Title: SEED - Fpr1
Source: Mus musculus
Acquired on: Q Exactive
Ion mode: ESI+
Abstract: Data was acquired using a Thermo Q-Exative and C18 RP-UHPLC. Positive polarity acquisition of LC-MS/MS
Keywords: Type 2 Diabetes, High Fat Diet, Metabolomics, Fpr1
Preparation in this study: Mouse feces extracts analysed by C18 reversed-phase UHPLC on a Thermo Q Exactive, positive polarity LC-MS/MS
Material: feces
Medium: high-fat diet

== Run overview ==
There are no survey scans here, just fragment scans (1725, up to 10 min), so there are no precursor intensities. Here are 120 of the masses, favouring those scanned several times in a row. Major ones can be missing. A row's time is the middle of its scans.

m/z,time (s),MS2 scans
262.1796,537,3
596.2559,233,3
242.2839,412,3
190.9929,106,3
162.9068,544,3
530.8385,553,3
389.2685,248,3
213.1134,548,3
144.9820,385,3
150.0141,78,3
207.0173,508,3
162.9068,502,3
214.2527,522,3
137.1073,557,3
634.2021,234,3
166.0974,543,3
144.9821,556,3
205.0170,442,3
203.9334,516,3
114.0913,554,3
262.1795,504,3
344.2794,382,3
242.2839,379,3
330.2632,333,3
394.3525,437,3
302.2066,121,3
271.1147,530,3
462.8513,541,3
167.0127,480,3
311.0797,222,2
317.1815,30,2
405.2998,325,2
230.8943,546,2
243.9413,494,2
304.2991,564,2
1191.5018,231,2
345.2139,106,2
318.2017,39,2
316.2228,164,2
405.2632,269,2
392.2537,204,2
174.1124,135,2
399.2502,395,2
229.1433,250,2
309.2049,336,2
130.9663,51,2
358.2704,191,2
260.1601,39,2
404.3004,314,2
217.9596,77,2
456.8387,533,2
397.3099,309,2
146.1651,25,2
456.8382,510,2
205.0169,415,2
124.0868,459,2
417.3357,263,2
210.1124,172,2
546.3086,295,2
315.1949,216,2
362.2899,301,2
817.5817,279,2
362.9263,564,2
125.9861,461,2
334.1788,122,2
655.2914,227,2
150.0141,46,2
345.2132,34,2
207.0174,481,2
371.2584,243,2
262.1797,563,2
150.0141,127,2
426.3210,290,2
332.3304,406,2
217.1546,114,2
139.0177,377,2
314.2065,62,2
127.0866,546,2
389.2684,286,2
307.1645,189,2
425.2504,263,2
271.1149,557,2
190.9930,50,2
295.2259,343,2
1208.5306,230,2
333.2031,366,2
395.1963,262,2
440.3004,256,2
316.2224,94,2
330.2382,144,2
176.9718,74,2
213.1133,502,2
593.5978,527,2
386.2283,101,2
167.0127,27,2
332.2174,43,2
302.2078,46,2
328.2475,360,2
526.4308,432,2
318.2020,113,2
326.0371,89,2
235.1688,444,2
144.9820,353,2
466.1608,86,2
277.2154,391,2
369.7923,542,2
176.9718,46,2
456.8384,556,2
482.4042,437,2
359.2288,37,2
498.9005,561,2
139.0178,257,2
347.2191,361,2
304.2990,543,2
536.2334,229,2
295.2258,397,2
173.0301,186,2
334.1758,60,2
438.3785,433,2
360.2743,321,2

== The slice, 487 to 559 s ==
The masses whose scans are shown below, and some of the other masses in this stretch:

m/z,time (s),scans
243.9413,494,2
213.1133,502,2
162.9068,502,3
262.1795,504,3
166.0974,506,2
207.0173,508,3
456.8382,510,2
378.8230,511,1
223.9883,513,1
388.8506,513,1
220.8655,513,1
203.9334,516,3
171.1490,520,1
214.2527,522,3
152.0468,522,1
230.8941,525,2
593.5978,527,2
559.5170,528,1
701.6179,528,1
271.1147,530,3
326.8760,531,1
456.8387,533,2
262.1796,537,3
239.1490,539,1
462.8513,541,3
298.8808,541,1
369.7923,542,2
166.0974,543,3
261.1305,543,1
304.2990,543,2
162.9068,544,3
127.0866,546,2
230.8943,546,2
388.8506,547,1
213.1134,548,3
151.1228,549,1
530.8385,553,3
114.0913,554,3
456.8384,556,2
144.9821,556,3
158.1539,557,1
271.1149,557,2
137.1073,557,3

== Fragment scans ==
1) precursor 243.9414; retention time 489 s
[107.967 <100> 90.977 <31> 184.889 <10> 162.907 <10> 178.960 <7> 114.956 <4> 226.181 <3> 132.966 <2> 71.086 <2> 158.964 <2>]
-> Likely inorganic or metal-containing ion. Estimated probability 0.80.

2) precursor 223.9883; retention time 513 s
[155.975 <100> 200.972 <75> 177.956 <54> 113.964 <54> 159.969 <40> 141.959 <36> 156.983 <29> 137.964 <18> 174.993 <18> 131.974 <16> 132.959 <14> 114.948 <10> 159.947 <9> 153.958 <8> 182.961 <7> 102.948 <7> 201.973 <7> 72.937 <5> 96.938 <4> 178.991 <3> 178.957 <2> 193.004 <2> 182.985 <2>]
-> Likely inorganic or metal-containing ion. Estimated probability 0.80.

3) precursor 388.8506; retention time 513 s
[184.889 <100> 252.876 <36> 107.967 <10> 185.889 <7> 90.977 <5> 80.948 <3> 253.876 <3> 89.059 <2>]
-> Likely inorganic or metal-containing ion. Estimated probability 0.80.

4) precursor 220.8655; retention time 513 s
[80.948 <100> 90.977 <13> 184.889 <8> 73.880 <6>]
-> Likely inorganic or metal-containing ion. A better scan would help confirm this. Estimated probability 0.78.

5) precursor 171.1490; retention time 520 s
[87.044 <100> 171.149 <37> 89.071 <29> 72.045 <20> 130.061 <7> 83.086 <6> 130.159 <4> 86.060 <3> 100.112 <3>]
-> C9H19N2O+; most likely C9H18N2O as [M+H]+. No structure assigned. Much of the strong signal is not assigned to this ion.

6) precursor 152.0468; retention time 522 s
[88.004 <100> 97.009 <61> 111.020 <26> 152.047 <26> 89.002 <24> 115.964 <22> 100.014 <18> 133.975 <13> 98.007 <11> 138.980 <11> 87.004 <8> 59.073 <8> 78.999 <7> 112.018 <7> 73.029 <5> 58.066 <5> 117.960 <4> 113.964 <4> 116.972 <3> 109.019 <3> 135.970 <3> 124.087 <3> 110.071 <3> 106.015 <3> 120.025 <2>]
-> Ion formula probably C6H11KNO+. Another ion of the same compound would help confirm this. Much of the strong signal is not assigned to this ion.

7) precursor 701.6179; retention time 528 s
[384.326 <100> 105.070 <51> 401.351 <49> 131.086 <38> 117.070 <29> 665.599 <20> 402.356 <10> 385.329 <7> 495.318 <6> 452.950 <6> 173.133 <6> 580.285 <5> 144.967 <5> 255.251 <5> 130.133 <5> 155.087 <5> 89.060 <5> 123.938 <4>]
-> Ion formula probably C44H81N2O4+. Estimated probability 0.64.
Structure candidates for C44H80N2O4 [M+H]+, most likely first:
- CCCCCCC(O)CCCCCCCCCCC(=O)NCc1cccc(CNC(=O)CCCCCCCCCCC(O)CCCCCC)c1 (0.32)
- CCCCCCC(O)CCCCCCCCCCC(=O)NCc1ccc(CNC(=O)CCCCCCCCCCC(O)CCCCCC)cc1 (0.08)
- CCC(O)CCCCCCCCCCCCCCC(=O)NCc1cccc(CNC(=O)CCCCCCCCCCCCCCC(O)CC)c1 (0.03)
- CCCC(O)CCCCCCCCCCCCCC(=O)NCc1cccc(CNC(=O)CCCCCCCCCCCCCC(O)CCC)c1 (0.03)
- not listed (0.54)
Fragment ions:
- 665.599 C44H77N2O2+ loss of 2 H2O
- 401.351 C26H45N2O+
- 384.326 C26H42NO+
- 173.133 C13H17+
- 131.086 C10H11+
- 117.070 C9H9+
- 105.070 C8H9+

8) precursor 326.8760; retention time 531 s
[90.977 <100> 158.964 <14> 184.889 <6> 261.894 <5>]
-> Reads as salt cluster ion (C2H6O6Cl2Na4K+). Estimated probability 0.97.

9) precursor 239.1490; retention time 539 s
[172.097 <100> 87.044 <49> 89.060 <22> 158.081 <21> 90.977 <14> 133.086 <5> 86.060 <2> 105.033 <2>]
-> C10H23O6+; most likely C10H22O6 as [M+H]+. No structure assigned. Much of the strong signal is not assigned to this ion.

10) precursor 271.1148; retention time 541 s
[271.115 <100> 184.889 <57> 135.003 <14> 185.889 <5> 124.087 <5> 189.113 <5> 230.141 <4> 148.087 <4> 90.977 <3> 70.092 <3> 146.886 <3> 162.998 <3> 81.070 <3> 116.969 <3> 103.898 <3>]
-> By mass alone: 124.087 C6H10N3+, 81.070 C6H9+. Formula: undetermined. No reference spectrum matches.

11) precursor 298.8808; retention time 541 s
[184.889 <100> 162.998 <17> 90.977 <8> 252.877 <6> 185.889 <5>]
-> Likely inorganic or metal-containing ion. Estimated probability 0.80.

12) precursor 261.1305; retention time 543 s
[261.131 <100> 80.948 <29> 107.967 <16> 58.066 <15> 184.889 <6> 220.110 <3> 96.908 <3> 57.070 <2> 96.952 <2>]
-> Comes out with scan 9, and together they fit one molecule, C10H22O6, as [M+H]+ there and [M+Na]+ here. So this ion is probably C10H22NaO6+.

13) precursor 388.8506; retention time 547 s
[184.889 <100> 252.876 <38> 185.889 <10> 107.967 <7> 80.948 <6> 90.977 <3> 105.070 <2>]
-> Likely inorganic or metal-containing ion. Estimated probability 0.80.

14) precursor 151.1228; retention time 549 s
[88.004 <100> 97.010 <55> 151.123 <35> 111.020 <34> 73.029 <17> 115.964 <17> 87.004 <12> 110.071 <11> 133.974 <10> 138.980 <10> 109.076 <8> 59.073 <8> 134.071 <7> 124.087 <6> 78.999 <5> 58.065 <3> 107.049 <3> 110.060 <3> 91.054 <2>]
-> By mass alone: 109.076 C6H9N2+. Formula: undetermined. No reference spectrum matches.

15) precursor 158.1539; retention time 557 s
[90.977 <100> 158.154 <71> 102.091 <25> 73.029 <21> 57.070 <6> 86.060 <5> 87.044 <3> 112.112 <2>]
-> Ion formula probably C9H20NO+.

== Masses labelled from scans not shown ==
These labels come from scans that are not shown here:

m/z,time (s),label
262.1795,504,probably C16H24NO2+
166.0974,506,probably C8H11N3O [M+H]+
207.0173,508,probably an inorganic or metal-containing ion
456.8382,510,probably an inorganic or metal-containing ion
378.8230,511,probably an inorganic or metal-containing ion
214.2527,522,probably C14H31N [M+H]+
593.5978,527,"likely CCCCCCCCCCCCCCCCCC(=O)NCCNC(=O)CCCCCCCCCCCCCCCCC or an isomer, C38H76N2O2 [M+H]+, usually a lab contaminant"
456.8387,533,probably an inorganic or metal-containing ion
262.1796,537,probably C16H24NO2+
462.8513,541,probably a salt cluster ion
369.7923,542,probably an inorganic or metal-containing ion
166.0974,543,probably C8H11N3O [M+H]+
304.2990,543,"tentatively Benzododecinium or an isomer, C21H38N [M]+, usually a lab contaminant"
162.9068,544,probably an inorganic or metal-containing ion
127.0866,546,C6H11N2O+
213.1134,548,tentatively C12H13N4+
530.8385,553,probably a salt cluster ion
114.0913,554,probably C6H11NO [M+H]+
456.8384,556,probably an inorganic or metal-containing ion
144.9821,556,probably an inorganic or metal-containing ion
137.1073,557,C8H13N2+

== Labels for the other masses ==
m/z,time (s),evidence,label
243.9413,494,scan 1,probably an inorganic or metal-containing ion
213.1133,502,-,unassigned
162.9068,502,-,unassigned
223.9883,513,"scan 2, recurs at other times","probably an inorganic or metal-containing ion (perhaps background, or a peak's tail)"
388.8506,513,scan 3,probably an inorganic or metal-containing ion
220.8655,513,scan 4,probably an inorganic or metal-containing ion
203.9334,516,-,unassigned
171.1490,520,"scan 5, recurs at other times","probably C9H18N2O [M+H]+ (the spectrum may be mixed) (perhaps background, or a peak's tail)"
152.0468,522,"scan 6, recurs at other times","tentatively C6H11KNO+ (the spectrum may be mixed) (perhaps background, or a peak's tail)"
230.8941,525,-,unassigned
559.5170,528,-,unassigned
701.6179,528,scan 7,tentatively C44H81N2O4+
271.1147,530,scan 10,unassigned
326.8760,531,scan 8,probably a salt cluster ion
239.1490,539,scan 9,probably C10H22O6 [M+H]+ (the spectrum may be mixed)
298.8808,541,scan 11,probably an inorganic or metal-containing ion
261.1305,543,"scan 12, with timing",probably [M+Na]+ of the molecule that gives 239.1490 (C10H22O6)
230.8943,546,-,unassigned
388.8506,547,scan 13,probably an inorganic or metal-containing ion
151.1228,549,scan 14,unassigned
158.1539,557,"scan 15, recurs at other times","tentatively C9H20NO+ (perhaps background, or a peak's tail)"
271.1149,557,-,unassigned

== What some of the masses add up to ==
- At 539 s, 2 masses probably come from one molecule, C10H22O6: 239.1490 [M+H]+ and 261.1305 [M+Na]+.